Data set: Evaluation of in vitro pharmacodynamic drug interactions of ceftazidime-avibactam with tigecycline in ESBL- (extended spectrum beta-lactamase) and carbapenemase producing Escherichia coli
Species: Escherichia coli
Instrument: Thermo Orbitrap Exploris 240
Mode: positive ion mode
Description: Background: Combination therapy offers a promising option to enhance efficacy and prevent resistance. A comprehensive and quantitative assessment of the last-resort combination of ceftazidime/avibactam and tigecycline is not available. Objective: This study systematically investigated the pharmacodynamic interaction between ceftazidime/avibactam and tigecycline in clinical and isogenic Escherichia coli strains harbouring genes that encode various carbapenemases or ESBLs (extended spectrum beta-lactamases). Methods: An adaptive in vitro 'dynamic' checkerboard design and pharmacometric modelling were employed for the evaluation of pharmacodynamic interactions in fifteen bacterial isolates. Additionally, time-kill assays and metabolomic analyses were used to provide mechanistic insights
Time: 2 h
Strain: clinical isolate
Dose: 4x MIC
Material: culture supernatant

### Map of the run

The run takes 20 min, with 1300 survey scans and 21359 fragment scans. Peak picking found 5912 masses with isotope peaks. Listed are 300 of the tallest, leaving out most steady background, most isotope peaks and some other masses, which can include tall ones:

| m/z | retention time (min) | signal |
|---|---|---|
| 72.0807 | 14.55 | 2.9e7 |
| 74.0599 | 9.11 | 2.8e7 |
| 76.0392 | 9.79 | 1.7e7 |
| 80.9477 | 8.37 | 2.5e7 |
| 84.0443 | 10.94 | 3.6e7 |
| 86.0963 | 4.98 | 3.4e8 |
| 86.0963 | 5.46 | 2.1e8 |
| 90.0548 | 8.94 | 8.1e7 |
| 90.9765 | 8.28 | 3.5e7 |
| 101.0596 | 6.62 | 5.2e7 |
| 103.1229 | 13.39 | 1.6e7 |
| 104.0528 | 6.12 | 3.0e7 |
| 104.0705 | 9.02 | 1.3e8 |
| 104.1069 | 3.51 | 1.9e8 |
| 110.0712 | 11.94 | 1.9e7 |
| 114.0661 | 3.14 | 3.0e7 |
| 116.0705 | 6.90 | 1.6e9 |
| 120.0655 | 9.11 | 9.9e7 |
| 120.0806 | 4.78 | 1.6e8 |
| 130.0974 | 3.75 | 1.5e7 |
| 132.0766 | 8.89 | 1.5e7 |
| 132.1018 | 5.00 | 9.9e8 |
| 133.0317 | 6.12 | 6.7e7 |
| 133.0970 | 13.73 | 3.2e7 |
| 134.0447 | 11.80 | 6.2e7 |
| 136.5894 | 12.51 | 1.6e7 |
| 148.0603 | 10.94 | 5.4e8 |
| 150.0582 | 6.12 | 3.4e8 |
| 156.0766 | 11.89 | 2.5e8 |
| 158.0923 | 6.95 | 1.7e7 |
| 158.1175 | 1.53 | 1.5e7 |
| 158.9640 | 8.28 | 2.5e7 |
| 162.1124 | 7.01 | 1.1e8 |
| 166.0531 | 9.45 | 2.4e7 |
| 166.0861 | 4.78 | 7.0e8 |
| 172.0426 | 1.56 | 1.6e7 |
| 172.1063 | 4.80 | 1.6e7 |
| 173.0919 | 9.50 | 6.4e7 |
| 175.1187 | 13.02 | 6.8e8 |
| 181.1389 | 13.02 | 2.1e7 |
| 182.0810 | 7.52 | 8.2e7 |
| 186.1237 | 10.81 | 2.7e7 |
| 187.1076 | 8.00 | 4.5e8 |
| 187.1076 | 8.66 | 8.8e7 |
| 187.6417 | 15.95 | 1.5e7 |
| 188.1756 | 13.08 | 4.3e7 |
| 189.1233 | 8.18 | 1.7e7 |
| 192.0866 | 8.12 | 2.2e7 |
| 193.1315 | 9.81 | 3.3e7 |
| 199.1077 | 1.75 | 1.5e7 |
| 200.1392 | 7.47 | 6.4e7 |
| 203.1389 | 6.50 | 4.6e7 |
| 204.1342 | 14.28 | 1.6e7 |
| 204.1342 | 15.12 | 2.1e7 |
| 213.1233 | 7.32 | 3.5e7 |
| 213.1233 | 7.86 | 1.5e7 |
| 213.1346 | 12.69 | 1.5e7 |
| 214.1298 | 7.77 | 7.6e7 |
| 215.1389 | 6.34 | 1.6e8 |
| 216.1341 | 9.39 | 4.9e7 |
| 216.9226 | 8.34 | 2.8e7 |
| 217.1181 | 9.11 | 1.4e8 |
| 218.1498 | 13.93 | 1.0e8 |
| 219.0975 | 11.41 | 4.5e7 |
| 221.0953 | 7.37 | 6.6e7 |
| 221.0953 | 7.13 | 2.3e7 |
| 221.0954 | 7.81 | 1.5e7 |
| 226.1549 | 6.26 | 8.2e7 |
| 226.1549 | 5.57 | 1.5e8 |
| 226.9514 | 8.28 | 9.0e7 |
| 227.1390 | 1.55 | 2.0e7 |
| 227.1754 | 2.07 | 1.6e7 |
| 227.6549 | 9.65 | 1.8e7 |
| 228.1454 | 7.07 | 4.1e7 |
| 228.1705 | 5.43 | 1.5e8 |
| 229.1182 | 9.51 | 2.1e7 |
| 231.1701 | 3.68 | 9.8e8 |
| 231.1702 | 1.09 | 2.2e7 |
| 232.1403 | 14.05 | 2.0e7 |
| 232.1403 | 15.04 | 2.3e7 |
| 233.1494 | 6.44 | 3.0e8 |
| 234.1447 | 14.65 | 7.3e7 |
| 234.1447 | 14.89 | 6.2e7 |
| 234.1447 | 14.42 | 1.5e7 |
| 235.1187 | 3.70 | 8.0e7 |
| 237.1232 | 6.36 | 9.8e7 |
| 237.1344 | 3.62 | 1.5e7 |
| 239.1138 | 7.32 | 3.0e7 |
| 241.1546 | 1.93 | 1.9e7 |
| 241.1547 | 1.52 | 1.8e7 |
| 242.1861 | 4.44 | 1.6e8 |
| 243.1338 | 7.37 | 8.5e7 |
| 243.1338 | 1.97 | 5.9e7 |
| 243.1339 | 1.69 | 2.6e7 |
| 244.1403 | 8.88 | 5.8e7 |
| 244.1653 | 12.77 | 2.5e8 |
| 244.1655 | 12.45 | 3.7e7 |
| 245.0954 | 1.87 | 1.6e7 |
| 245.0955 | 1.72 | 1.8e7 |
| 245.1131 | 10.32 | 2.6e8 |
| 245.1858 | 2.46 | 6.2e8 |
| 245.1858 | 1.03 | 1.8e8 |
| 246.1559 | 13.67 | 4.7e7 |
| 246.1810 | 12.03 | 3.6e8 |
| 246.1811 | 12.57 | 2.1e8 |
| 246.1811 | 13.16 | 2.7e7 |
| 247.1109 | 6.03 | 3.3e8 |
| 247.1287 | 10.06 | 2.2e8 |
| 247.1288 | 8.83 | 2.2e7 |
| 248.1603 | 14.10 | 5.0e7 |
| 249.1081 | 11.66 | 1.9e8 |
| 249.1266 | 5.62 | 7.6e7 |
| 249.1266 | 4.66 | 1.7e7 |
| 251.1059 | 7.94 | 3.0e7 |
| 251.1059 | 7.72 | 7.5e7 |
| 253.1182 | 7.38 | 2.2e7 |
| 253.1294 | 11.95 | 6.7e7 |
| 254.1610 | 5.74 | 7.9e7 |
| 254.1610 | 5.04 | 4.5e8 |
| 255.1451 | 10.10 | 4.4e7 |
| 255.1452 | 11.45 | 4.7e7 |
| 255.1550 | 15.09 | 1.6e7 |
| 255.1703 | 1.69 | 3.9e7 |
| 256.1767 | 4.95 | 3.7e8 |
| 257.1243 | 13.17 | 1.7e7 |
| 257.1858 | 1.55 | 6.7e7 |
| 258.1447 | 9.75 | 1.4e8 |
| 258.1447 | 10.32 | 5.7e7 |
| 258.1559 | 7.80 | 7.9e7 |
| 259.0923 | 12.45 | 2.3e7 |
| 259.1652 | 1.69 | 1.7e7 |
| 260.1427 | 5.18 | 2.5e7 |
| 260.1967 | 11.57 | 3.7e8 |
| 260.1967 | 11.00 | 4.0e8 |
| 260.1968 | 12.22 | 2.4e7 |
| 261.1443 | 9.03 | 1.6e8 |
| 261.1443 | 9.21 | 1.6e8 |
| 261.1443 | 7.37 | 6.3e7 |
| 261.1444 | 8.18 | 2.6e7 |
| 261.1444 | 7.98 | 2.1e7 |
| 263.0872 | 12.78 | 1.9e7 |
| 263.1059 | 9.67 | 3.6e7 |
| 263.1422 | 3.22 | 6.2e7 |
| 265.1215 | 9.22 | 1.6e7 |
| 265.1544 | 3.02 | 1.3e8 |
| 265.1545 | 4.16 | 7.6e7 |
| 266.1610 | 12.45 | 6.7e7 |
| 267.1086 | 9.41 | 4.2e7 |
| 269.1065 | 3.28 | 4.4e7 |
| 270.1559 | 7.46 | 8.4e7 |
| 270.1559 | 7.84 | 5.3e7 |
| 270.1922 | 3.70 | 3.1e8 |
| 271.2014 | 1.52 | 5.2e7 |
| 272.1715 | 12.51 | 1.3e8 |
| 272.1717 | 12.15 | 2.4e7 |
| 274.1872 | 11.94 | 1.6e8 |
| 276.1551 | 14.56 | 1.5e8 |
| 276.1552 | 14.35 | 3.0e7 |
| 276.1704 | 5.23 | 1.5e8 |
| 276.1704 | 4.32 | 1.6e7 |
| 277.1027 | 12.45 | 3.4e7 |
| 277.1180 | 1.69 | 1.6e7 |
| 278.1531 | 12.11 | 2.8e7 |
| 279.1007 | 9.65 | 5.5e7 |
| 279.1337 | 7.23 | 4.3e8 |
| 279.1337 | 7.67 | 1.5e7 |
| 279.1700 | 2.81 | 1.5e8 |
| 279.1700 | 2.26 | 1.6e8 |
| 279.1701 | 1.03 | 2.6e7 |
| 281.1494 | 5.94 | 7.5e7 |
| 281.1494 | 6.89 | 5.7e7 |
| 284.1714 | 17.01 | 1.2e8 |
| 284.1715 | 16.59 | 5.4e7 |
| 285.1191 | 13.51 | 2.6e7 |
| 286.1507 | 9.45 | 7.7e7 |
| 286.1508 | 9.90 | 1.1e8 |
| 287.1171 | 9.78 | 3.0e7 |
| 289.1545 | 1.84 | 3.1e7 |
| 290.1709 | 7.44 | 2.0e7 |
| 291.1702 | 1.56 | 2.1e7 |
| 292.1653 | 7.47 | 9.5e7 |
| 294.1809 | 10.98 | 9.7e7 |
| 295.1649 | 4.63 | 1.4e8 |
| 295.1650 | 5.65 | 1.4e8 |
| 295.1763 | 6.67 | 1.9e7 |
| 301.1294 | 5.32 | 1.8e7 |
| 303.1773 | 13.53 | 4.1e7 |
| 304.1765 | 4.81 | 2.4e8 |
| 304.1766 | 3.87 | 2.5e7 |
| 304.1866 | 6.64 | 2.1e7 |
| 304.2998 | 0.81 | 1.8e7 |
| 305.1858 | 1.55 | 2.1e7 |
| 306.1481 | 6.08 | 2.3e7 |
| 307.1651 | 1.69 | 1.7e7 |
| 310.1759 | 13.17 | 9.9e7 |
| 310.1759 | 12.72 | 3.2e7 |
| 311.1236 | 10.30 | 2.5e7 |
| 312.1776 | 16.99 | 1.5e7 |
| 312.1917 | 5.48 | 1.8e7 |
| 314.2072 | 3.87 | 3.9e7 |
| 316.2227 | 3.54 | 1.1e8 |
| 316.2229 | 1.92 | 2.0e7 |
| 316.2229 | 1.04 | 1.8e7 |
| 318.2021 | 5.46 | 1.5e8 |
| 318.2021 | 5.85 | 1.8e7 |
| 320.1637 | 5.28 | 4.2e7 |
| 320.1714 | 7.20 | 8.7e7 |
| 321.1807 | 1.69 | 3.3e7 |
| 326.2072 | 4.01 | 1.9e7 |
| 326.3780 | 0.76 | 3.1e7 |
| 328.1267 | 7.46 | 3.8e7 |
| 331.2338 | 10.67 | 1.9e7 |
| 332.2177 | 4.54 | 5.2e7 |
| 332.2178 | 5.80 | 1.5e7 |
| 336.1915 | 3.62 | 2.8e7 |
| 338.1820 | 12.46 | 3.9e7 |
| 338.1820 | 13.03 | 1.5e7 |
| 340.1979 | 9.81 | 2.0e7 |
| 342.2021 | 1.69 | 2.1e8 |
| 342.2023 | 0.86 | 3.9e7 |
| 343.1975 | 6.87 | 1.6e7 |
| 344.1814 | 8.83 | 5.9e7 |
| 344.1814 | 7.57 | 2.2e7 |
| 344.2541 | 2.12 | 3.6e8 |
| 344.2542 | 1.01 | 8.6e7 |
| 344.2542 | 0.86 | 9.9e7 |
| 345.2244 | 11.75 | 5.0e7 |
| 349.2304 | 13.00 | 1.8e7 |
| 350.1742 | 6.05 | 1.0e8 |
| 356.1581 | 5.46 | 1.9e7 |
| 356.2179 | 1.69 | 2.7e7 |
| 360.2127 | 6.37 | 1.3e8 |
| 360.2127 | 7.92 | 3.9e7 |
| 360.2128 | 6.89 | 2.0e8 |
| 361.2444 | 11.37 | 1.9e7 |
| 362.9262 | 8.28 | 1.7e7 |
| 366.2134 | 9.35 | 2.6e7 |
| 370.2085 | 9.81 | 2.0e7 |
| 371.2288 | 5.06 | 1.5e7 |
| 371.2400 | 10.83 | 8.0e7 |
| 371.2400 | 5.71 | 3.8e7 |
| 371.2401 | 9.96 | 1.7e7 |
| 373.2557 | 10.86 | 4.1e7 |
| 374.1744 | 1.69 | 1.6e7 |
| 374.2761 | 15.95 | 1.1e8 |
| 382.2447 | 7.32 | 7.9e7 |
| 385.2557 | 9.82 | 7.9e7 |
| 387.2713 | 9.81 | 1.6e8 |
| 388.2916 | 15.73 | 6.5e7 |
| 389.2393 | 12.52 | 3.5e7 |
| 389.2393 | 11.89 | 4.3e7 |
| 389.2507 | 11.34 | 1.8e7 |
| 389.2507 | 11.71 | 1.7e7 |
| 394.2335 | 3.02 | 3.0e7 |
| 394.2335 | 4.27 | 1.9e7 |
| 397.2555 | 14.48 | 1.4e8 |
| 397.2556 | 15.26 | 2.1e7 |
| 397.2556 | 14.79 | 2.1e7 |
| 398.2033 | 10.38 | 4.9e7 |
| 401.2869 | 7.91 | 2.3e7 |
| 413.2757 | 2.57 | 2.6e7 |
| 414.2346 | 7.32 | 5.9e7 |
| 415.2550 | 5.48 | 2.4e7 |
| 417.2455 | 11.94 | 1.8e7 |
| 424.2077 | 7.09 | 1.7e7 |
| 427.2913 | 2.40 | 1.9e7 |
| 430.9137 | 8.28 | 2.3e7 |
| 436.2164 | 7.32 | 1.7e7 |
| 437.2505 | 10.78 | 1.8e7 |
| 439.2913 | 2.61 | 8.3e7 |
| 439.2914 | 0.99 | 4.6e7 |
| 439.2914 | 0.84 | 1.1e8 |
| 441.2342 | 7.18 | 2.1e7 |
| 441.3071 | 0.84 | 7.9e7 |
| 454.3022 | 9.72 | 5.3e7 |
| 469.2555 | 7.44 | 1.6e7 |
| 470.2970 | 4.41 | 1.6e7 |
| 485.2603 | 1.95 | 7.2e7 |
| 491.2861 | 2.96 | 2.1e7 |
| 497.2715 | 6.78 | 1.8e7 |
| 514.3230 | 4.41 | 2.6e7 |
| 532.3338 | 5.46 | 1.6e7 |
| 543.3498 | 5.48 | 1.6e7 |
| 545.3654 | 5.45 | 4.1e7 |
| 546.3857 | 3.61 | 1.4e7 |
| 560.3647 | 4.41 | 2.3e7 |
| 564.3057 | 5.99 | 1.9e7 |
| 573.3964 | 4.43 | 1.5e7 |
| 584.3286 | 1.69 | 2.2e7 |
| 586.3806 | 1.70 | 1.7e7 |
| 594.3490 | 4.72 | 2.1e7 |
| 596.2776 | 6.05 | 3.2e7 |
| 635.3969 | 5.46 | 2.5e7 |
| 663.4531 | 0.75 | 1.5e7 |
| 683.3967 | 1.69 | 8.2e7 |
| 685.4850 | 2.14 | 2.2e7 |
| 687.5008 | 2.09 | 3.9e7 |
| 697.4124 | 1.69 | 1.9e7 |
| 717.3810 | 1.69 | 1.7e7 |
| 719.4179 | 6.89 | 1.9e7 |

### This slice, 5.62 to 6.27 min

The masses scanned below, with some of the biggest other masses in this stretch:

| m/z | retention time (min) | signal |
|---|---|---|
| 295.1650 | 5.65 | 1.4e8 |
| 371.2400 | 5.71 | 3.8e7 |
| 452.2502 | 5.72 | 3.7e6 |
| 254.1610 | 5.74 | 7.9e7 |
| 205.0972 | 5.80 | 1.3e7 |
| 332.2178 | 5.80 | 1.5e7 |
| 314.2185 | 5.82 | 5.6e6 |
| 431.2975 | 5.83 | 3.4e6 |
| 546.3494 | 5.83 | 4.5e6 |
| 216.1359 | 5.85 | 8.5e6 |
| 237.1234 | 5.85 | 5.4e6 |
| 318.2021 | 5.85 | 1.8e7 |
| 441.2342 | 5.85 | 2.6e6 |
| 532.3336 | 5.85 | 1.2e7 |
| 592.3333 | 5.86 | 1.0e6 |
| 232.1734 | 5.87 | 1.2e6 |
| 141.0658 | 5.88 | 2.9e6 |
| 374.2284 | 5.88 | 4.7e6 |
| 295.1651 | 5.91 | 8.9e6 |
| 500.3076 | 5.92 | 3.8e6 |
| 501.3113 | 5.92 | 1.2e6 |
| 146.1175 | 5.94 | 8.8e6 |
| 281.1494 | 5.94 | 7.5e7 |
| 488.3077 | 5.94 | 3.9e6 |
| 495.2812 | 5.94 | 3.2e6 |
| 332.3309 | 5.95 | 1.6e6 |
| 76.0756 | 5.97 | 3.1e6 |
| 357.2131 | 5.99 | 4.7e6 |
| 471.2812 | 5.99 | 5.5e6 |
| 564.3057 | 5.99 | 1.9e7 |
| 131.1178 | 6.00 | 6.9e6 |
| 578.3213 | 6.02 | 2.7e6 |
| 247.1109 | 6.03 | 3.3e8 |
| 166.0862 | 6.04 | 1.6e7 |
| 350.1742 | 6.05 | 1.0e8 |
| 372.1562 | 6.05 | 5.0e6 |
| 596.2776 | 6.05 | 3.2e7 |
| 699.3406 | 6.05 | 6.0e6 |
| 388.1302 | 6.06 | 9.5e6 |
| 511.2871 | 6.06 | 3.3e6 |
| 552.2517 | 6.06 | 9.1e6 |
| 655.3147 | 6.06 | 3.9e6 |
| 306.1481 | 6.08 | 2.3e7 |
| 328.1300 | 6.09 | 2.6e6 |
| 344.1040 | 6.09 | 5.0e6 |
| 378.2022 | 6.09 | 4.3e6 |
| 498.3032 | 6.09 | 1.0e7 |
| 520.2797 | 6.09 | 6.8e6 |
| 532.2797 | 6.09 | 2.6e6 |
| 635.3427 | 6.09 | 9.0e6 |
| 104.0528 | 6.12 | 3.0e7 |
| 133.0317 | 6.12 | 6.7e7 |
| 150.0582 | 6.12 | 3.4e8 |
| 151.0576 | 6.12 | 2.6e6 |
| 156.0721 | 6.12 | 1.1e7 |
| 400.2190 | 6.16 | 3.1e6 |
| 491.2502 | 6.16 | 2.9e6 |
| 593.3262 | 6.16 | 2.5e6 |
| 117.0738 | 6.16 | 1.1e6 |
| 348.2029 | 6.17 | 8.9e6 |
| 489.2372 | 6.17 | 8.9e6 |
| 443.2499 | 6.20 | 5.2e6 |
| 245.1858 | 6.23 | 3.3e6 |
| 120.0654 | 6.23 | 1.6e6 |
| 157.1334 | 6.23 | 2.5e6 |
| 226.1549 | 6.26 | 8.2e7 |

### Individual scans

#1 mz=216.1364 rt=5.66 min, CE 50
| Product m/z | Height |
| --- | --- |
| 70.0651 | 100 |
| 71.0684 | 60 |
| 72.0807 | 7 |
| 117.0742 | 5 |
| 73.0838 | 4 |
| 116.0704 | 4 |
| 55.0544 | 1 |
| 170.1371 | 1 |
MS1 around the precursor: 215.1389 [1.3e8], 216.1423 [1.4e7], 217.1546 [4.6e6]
By mass alone: 72.0807 C4H10N+, 70.0651 C4H8N+. Formula: undetermined. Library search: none. The spectrum may be mixed.

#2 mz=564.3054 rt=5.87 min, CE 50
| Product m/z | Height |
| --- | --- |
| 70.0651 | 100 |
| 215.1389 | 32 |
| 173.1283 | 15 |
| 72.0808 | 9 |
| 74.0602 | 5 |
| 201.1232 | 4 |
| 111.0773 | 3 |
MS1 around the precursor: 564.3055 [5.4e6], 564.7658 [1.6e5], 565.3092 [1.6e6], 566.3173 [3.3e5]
By mass alone: 173.1283 C8H17N2O2+, 72.0808 C4H10N+, 70.0651 C4H8N+. Formula: undetermined. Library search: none.

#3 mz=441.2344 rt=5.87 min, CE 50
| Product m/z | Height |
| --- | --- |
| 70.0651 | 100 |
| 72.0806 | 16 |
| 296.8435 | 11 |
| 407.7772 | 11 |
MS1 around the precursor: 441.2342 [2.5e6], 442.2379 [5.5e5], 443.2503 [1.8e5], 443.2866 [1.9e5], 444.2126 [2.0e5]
Likely formula C20H32N4O7 ([M+H]+, ion C20H33N4O7+). A better scan would help confirm this. Confidence 0.93.
Annotated peaks: 72.0806: C4H10N+; 70.0651: C4H8N+

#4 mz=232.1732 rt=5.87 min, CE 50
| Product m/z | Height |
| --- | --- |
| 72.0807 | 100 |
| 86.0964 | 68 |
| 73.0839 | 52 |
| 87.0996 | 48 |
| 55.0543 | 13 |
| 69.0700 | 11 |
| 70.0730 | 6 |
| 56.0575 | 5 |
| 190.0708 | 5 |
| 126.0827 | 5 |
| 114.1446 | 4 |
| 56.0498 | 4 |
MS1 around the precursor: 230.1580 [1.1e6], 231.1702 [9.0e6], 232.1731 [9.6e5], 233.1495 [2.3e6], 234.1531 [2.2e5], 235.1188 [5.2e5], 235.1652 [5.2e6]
[M+H]+ of C11H22N2O3; a weak lead is ValylIsoleucine, CCC(C)C(NC(=O)C(N)C(C)C)C(=O)O or something close to it. The selected precursor is its M+1 isotope peak. Confidence 0.51.

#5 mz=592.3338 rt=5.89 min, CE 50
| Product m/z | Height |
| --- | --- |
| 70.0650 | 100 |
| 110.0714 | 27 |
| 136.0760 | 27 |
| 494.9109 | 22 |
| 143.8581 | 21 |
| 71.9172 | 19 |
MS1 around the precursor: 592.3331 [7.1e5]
By mass alone: 136.0760 C8H10NO+, 110.0714 C5H8N3+, 70.0650 C4H8N+. Formula: undetermined. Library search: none.

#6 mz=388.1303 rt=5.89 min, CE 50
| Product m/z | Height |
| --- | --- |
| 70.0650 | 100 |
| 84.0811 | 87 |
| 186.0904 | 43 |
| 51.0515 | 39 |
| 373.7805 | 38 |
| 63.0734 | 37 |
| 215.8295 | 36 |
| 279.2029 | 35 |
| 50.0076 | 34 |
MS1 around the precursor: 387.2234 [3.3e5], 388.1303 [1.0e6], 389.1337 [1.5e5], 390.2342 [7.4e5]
[M+K]+ of C14H27N3O5S; a weak lead is Thr-Val-Met, CSCCC(NC(=O)C(NC(=O)C(N)C(C)O)C(C)C)C(=O)O or something close to it. Another ion of the same compound would help confirm this. Confidence 0.62.
Annotated peaks: 186.0904: C12H12NO+; 84.0811: C5H10N+; 70.0650: C4H8N+

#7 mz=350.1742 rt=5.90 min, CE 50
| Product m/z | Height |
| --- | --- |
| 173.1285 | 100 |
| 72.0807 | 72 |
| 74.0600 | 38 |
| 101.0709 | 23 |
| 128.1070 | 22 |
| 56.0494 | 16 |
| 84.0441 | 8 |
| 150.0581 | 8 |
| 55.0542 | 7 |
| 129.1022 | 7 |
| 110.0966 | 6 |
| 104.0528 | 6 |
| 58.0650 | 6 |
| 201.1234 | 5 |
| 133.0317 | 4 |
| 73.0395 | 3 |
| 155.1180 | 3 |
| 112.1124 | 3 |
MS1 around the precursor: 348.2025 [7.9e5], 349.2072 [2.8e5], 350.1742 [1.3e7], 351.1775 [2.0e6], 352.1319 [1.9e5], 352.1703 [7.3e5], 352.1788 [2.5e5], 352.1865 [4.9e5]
Appears at about the same time as scan 6, and together they fit one molecule, C14H27N3O5S, as [M+K]+ there and [M+H]+ here. [M+H]+ of C14H27N3O5S; a weak lead is Thr-Val-Met, CSCCC(NC(=O)C(NC(=O)C(N)C(C)O)C(C)C)C(=O)O or something close to it. Confidence 0.68.
Annotated peaks: 201.1234: C9H17N2O3+; 173.1285: C8H17N2O2+; 150.0581: C5H12NO2S+; 129.1022: C6H13N2O+; 128.1070: C7H14NO+; 110.0966: C7H12N+; 104.0528: C4H10NS+; 101.0709: C4H9N2O+; 84.0441: C4H6NO+; 74.0600: C3H8NO+; 72.0807: C4H10N+; 58.0650: C3H8N+; 56.0494: C3H6N+; 55.0542: C4H7+

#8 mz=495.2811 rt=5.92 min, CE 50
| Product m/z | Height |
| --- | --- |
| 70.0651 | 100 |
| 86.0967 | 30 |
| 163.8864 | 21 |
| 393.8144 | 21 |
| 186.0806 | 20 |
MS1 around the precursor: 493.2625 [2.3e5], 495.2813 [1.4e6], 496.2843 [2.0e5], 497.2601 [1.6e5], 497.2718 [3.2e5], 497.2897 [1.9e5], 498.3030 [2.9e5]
By mass alone: 86.0967 C5H12N+, 70.0651 C4H8N+. Formula: undetermined. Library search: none.

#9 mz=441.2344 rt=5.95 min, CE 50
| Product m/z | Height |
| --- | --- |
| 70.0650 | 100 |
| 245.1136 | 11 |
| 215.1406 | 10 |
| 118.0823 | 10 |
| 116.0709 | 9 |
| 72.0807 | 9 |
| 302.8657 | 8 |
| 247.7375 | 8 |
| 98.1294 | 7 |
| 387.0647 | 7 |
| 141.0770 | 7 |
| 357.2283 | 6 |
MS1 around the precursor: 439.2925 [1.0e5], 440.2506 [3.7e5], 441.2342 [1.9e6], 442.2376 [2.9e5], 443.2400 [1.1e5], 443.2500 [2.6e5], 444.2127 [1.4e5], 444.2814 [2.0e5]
Likely formula C20H32N4O7 ([M+H]+, ion C20H33N4O7+). Confidence 0.96.
Annotated peaks: 245.1136: C10H17N2O5+; 141.0770: C5H9N4O+; 116.0709: C5H10NO2+; 72.0807: C4H10N+; 70.0650: C4H8N+

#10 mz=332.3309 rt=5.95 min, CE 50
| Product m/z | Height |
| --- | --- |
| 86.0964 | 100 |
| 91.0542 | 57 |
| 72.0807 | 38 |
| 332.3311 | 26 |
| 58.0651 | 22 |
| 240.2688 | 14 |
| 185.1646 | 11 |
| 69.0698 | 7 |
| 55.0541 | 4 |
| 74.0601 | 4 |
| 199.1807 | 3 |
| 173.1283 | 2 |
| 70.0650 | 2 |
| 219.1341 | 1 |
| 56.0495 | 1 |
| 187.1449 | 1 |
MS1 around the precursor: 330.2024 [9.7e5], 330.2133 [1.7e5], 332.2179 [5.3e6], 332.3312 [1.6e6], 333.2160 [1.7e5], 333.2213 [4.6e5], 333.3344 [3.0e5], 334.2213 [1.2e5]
Likely formula C23H42N ([M]+, ion C23H42N+). Confidence 0.98. Likely class: Benzene and substituted derivatives.
Structure candidates for C23H42N [M]+, most likely first: benzyl-dodecyl-diethylazanium, CCCCCCCCCCCC[N+](CC)(CC)Cc1ccccc1: 17%; Benzyl-dimethyl-tetradecylammonium, CCCCCCCCCCCCCC[N+](C)(C)Cc1ccccc1: 7%; other: 76%
Annotated peaks: 332.3311: C23H42N+ (precursor); 240.2688: C16H34N+ loss of C7H8; 91.0542: C7H7+; 86.0964: C5H12N+; 72.0807: C4H10N+; 69.0698: C5H9+; 58.0651: C3H8N+; 55.0541: C4H7+

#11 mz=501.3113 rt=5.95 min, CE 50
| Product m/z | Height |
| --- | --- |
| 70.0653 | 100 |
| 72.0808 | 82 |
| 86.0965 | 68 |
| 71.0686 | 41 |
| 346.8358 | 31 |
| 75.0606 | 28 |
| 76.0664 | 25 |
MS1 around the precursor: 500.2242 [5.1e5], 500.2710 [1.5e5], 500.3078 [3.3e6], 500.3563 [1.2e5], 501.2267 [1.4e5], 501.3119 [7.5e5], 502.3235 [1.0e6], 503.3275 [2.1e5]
By mass alone: 86.0965 C5H12N+, 72.0808 C4H10N+, 70.0653 C4H8N+. Ranked ion formulas (unconfirmed): C32H41N2O3+ 0.26. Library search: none.

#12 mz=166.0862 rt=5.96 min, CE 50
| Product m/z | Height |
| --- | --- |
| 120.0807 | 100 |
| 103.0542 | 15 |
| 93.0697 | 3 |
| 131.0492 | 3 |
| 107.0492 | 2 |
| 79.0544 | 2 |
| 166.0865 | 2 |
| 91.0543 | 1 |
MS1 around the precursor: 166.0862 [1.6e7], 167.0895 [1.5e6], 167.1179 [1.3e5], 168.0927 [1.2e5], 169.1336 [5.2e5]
Phenylalanine, C9H11NO2, [M+H]+, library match (level 2). SMILES NC(Cc1ccccc1)C(=O)O.
Annotated peaks: 166.0865: C9H12NO2+ (precursor); 131.0492: C9H7O+ loss of H2O + NH3; 120.0807: C8H10N+ loss of CH2O2; 107.0492: C7H7O+ loss of C2H5NO; 103.0542: C8H7+ loss of CH5NO2; 93.0697: C7H9+ loss of C2H3NO2; 91.0543: C7H7+ loss of C2H5NO2; 79.0544: C6H7+ loss of C3H5NO2

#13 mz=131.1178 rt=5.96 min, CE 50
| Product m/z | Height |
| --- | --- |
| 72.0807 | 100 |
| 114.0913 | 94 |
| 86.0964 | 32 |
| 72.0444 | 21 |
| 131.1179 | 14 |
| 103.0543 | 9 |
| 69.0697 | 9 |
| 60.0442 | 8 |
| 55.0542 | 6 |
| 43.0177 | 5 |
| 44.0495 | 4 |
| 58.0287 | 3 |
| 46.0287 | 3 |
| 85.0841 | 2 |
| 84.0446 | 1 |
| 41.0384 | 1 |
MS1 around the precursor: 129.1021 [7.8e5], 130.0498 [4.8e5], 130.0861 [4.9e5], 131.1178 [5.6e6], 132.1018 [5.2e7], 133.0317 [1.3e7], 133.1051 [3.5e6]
Likely formula C6H14N2O ([M+H]+, ion C6H15N2O+). Confidence 0.98.
Structure candidates for C6H14N2O [M+H]+, most likely first: N-acetylputrescine, CC(=O)NCCCCN: 12%; N-(5-aminopentyl)formamide, NCCCCCNC=O: 4%; other: 84%
Annotated peaks: 131.1179: C6H15N2O+ (precursor); 114.0913: C6H12NO+ loss of NH3; 86.0964: C5H12N+ loss of CH3NO; 72.0807: C4H10N+ loss of C2H5NO; 72.0444: C3H6NO+ loss of C3H9N; 69.0697: C5H9+ loss of CH6N2O; 60.0442: C2H6NO+ loss of C4H9N; 55.0542: C4H7+ loss of C2H8N2O; 44.0495: C2H6N+ loss of C4H9NO; 43.0177: C2H3O+ loss of C4H12N2

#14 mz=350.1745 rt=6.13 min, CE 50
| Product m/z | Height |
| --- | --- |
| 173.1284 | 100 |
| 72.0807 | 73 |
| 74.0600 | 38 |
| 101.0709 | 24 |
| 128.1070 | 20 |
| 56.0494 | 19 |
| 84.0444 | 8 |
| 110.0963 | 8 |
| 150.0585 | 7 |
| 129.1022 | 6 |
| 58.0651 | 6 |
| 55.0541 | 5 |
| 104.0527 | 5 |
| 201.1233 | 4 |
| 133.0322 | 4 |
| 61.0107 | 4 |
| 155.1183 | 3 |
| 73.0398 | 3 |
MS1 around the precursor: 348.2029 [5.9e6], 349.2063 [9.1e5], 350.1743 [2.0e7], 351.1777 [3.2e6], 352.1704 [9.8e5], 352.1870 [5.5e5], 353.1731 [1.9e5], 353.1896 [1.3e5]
This mass peaks at the same time as that of scan 6, and together they fit one molecule, C14H27N3O5S, as [M+K]+ there and [M+H]+ here. [M+H]+ of C14H27N3O5S; a weak lead is Thr-Val-Met, CSCCC(NC(=O)C(NC(=O)C(N)C(C)O)C(C)C)C(=O)O or something close to it. Confidence 0.68.
Annotated peaks: 201.1233: C9H17N2O3+; 173.1284: C8H17N2O2+; 150.0585: C5H12NO2S+; 129.1022: C6H13N2O+; 128.1070: C7H14NO+; 110.0963: C7H12N+; 104.0527: C4H10NS+; 101.0709: C4H9N2O+; 84.0444: C4H6NO+; 74.0600: C3H8NO+; 72.0807: C4H10N+; 58.0651: C3H8N+; 56.0494: C3H6N+; 55.0541: C4H7+

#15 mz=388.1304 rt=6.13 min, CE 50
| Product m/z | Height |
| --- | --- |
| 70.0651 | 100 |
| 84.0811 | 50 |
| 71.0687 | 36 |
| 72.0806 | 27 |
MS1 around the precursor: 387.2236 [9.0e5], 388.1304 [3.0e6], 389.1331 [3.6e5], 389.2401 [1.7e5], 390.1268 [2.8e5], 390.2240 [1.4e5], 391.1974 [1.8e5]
[M+K]+ of C14H27N3O5S; a weak lead is Thr-Val-Met, CSCCC(NC(=O)C(NC(=O)C(N)C(C)O)C(C)C)C(=O)O or something close to it. Another ion of the same compound would help confirm this. Confidence 0.62.
Annotated peaks: 84.0811: C5H10N+; 72.0806: C4H10N+; 70.0651: C4H8N+

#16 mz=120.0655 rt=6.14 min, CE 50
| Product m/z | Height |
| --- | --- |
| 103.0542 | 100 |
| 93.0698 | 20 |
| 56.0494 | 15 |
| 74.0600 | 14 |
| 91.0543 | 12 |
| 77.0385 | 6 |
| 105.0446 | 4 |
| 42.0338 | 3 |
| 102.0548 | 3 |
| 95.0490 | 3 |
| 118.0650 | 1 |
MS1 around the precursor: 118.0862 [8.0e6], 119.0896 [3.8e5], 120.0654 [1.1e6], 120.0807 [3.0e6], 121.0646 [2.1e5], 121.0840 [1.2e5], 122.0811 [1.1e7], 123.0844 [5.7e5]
The ion is C4H10NO3+. The spectrum may be mixed.

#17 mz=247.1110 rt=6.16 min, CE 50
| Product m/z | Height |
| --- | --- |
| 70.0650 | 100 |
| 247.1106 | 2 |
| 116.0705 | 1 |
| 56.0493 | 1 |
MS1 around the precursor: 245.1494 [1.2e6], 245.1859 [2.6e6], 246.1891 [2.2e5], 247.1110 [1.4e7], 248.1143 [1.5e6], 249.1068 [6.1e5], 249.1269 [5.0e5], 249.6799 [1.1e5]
[M+H]+ of C10H18N2O3S; probably Methionylproline, CSCCC(N)C(=O)N1CCCC1C(=O)O or a near isomer. Confidence 0.72.
Annotated peaks: 247.1106: C10H19N2O3S+ (precursor); 70.0650: C4H8N+

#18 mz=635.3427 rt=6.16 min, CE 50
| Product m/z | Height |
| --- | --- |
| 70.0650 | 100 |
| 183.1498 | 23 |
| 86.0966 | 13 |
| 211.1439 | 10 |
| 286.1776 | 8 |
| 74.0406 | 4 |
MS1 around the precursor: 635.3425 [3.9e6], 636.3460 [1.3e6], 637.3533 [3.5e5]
By mass alone: 86.0966 C5H12N+, 70.0650 C4H8N+. Formula: undetermined. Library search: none.

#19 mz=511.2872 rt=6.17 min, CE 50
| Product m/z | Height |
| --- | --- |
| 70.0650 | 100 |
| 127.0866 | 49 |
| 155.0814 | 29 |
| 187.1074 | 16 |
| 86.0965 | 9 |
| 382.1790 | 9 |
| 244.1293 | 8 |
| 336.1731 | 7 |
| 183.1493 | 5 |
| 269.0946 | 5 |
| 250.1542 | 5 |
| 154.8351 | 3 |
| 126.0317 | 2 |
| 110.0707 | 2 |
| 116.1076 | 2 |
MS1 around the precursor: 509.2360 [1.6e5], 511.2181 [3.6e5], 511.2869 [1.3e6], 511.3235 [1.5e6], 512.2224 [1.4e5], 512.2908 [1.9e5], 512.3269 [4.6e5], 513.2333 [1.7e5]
Tentative composition C23H39N6O7+. Confidence 0.58. The spectrum may be mixed.
Structure candidates for C23H38N6O7 [M+H]+, most likely first: CC(C)CC(NC(=O)C1CCCN1C(=O)CN)C(=O)NCC(=O)N1CCCC1C(=O)NC(C)C(=O)O (in silico): 10%; other: 90%
Annotated peaks: 250.1542: C13H20N3O2+; 244.1293: C10H18N3O4+; 187.1074: C8H15N2O3+; 183.1493: C10H19N2O+; 155.0814: C7H11N2O2+; 127.0866: C6H11N2O+; 86.0965: C5H12N+; 70.0650: C4H8N+

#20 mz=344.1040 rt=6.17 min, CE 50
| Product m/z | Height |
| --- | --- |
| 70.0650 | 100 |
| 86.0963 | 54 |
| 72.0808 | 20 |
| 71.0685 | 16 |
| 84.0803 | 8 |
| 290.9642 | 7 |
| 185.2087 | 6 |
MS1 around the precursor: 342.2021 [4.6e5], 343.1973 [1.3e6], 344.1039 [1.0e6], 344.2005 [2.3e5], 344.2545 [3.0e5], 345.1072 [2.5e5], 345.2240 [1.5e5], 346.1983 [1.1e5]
Likely formula C12H23N3O4S ([M+K]+, ion C12H23KN3O4S+). Confidence 0.89. Likely class: Carboxylic acids and derivatives. Another ion of the same compound would help confirm this.
Annotated peaks: 86.0963: C5H12N+; 84.0803: C5H10N+; 72.0808: C4H10N+; 70.0650: C4H8N+

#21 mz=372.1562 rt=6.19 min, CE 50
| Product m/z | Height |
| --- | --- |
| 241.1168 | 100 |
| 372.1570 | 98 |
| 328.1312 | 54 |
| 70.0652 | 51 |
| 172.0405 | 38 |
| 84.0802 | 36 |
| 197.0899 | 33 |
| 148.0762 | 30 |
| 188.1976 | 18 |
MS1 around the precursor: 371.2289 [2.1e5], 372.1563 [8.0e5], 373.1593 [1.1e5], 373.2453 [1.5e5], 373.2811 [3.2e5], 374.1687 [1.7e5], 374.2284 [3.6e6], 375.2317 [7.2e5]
This mass peaks at the same time as that of scan 6, and together they fit one molecule, C14H27N3O5S, as [M+K]+ there and [M+Na]+ here. The ion is then C14H27N3NaO5S+.
Structure candidates for C14H27N3O5S [M+Na]+, most likely first: Thr-Val-Met, CSCCC(NC(=O)C(NC(=O)C(N)C(C)O)C(C)C)C(=O)O: 8%; Val-Thr-Met, CSCCC(NC(=O)C(NC(=O)C(N)C(C)C)C(C)O)C(=O)O: 4%; other: 88%
Annotated peaks: 372.1570: C14H27N3NaO5S+ (precursor); 197.0899: C7H14N2NaO3+; 172.0405: C5H11NNaO2S+; 148.0762: C9H10NO+; 84.0802: C5H10N+; 70.0652: C4H8N+

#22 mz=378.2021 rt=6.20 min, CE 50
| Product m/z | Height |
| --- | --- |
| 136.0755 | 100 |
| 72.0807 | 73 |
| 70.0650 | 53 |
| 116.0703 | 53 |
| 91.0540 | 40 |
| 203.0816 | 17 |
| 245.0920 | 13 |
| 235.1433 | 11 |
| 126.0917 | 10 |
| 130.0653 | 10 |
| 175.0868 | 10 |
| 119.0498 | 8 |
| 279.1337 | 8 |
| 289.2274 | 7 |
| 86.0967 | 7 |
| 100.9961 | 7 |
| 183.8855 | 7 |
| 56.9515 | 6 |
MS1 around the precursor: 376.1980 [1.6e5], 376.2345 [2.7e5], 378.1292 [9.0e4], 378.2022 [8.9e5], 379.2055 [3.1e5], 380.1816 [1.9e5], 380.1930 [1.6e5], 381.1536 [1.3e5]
[M+H]+ of C19H27N3O5; a weak lead is Val-Tyr-Pro, CC(C)C(N)C(=O)NC(Cc1ccc(O)cc1)C(=O)N1CCCC1C(=O)O or something close to it. Confidence 0.51.
Annotated peaks: 279.1337: C14H19N2O4+ loss of C5H9NO; 245.0920: C13H13N2O3+; 235.1433: C13H19N2O2+; 203.0816: C11H11N2O2+; 175.0868: C10H11N2O+; 136.0755: C8H10NO+; 130.0653: C9H8N+; 126.0917: C7H12NO+; 119.0498: C8H7O+; 116.0703: C5H10NO2+; 91.0540: C7H7+; 86.0967: C5H12N+; 72.0807: C4H10N+; 70.0650: C4H8N+

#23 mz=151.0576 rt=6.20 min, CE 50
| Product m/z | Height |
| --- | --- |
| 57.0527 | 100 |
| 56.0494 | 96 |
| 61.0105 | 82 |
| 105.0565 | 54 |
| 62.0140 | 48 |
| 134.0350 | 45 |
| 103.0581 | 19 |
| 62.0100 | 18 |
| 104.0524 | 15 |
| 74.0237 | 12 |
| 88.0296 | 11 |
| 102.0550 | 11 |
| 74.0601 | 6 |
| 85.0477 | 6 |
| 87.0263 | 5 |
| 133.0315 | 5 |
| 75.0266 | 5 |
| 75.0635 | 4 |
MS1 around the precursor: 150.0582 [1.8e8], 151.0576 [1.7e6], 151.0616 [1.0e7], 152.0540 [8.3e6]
By mass alone: 74.0601 C3H8NO+, 74.0237 C2H4NO2+, 56.0494 C3H6N+. Formula: undetermined. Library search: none. The spectrum may be mixed.

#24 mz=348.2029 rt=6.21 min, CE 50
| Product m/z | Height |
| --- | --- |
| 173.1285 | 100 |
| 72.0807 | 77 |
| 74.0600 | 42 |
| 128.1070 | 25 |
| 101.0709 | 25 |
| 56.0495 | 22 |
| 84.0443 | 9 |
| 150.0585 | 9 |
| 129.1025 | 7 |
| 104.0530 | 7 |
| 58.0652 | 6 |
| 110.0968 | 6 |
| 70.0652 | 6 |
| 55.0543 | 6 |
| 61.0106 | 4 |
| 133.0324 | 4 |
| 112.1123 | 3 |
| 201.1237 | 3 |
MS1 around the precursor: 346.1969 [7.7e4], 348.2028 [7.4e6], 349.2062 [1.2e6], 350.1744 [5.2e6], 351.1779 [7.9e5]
The ion is C17H26N5O3+. A better scan would help confirm this. Confidence 0.91.
Annotated peaks: 173.1285: C8H17N2O2+; 129.1025: C6H13N2O+; 128.1070: C7H14NO+; 110.0968: C7H12N+; 101.0709: C4H9N2O+; 84.0443: C4H6NO+; 74.0600: C3H8NO+; 72.0807: C4H10N+; 70.0652: C4H8N+; 58.0652: C3H8N+; 56.0495: C3H6N+; 55.0543: C4H7+

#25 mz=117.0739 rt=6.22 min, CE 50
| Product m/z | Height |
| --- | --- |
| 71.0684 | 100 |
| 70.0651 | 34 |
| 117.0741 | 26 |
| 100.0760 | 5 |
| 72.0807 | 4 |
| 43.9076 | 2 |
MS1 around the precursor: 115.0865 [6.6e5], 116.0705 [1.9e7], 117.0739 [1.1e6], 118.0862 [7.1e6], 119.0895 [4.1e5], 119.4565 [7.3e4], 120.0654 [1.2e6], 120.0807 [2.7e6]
The ion is C5H10NO2+. The selected precursor is its M+1 isotope peak.

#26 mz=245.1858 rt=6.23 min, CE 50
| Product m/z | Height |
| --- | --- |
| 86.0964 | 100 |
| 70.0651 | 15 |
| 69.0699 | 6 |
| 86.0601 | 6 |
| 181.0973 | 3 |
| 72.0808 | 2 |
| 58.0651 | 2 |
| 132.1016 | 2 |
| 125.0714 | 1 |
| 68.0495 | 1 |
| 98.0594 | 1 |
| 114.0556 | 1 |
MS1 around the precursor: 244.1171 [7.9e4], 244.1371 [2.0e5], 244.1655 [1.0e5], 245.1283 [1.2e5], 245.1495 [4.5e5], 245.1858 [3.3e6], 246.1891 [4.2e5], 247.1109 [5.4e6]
[M+H]+ of C12H24N2O3; a weak lead is H-Leu-Ile-OH, CCC(C)C(NC(=O)C(N)CC(C)C)C(=O)O or something close to it. Confidence 0.57.
Annotated peaks: 86.0964: C5H12N+; 86.0601: C4H8NO+; 70.0651: C4H8N+; 69.0699: C5H9+

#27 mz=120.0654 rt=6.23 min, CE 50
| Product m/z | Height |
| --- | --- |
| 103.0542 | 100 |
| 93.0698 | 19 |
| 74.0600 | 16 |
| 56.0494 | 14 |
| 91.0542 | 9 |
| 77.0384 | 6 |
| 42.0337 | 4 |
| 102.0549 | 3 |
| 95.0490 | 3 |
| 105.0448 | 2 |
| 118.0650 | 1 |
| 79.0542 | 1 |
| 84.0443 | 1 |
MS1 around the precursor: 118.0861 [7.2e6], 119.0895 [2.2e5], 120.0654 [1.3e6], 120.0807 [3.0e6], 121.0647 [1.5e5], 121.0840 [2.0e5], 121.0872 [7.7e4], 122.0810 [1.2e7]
The ion is C4H10NO3+. The spectrum may be mixed.

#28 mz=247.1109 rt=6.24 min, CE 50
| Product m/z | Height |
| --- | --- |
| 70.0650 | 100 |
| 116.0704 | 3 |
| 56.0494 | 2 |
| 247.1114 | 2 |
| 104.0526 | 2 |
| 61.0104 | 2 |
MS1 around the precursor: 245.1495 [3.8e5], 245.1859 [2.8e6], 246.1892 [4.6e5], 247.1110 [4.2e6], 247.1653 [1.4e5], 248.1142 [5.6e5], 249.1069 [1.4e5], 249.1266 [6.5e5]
[M+H]+ of C10H18N2O3S; probably Methionylproline, CSCCC(N)C(=O)N1CCCC1C(=O)O or a near isomer. Confidence 0.73.
Annotated peaks: 247.1114: C10H19N2O3S+ (precursor); 70.0650: C4H8N+

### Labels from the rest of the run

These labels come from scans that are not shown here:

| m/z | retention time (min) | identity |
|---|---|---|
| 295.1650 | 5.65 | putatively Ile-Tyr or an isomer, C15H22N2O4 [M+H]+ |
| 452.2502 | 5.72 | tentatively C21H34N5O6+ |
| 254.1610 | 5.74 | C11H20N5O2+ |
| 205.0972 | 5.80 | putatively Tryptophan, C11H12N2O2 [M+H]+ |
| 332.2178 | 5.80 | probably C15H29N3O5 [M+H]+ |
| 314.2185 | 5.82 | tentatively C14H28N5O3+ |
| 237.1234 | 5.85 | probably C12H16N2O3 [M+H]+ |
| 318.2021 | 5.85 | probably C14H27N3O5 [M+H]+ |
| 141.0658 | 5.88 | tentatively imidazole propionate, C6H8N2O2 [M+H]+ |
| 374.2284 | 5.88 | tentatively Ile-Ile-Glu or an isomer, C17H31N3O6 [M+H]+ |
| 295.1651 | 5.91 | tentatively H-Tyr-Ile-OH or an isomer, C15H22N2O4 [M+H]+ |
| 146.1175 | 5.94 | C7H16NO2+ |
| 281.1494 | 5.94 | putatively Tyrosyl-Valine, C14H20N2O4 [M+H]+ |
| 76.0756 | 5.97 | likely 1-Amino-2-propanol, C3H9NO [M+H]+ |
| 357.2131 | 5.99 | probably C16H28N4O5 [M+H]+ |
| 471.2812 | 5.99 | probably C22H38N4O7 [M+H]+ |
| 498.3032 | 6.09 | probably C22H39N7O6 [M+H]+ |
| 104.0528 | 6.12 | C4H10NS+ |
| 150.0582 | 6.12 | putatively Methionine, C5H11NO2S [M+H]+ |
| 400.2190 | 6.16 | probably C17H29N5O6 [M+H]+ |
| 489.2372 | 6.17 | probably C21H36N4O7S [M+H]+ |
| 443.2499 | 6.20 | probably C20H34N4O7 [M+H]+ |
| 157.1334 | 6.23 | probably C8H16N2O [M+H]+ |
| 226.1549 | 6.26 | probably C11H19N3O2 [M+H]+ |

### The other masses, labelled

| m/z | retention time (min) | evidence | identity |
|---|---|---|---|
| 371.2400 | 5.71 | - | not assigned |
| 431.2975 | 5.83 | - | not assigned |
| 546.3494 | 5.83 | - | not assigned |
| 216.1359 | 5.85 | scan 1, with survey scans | probably an isotope peak of 215.1388 |
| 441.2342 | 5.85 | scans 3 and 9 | probably C20H32N4O7 [M+H]+ |
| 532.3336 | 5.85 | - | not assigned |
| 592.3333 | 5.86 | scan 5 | not assigned |
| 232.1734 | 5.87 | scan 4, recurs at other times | perhaps an isotope peak of C11H23N2O3+ (perhaps background, or a peak's tail) |
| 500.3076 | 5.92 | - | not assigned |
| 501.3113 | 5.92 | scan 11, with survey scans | probably an isotope peak of 500.3076 |
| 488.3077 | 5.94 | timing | probably [M+NH4]+ of the molecule that gives 471.2812 (C22H38N4O7) |
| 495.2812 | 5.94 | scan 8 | not assigned |
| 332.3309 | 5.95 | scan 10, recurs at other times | probably C23H42N [M]+ (perhaps background, or a peak's tail) |
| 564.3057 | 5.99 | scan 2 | not assigned |
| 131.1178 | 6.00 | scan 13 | probably C6H14N2O [M+H]+ |
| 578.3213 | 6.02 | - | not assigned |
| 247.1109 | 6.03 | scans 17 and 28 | likely Methionylproline or an isomer, C10H18N2O3S [M+H]+ |
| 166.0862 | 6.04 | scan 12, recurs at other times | putatively Phenylalanine, C9H11NO2 [M+H]+ (perhaps background, or a peak's tail) |
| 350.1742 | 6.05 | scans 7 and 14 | tentatively Thr-Val-Met or an isomer, C14H27N3O5S [M+H]+ |
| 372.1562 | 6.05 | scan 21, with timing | probably [M+Na]+ of the molecule that gives 350.1742 (tentatively Thr-Val-Met or an isomer) |
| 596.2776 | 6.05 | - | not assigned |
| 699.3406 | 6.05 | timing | probably [2M+H]+ of the molecule that gives 350.1742 (tentatively Thr-Val-Met or an isomer) |
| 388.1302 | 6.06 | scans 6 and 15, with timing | probably [M+K]+ of the molecule that gives 350.1742 (tentatively Thr-Val-Met or an isomer) |
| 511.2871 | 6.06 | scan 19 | tentatively C23H39N6O7+ (the spectrum may be mixed) |
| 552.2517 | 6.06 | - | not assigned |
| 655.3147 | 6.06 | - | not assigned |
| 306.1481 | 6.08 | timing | probably [M+H]+ of the molecule that gives 344.1040 (C12H23N3O4S) |
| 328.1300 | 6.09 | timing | probably [M+Na]+ of the molecule that gives 344.1040 (C12H23N3O4S) |
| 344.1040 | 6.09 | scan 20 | probably C12H23N3O4S [M+K]+ |
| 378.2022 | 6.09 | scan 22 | tentatively Val-Tyr-Pro or an isomer, C19H27N3O5 [M+H]+ |
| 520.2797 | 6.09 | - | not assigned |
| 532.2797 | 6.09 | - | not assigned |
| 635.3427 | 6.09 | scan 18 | not assigned |
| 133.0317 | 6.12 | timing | probably [M+H-NH3]+ of the molecule that gives 150.0582 (putatively Methionine) |
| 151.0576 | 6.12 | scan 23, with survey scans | probably an isotope peak of 150.0582 |
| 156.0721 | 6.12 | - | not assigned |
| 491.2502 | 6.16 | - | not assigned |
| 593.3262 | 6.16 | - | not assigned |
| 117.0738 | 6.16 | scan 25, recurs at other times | perhaps an isotope peak of C5H10NO2+ (perhaps background, or a peak's tail) |
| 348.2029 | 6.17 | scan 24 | probably C17H26N5O3+ |
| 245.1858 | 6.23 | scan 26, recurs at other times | tentatively H-Leu-Ile-OH or an isomer, C12H24N2O3 [M+H]+ (perhaps background, or a peak's tail) |
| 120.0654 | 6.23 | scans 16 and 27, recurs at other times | probably C4H10NO3+ (the spectrum may be mixed) (perhaps background, or a peak's tail) |

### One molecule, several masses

- At 5.99 min, 2 masses probably come from one molecule, C22H38N4O7: 471.2812 [M+H]+ and 488.3077 [M+NH4]+.
- At 6.05 min, 4 masses probably come from one molecule, tentatively Thr-Val-Met or an isomer (C14H27N3O5S): 350.1742 [M+H]+, 372.1562 [M+Na]+, 388.1302 [M+K]+ and 699.3406 [2M+H]+.
- At 6.09 min, 3 masses probably come from one molecule, C12H23N3O4S: 344.1040 [M+K]+, 306.1481 [M+H]+ and 328.1300 [M+Na]+.
- At 6.12 min, 2 masses probably come from one molecule, putatively Methionine (C5H11NO2S): 150.0582 [M+H]+ and 133.0317 [M+H-NH3]+.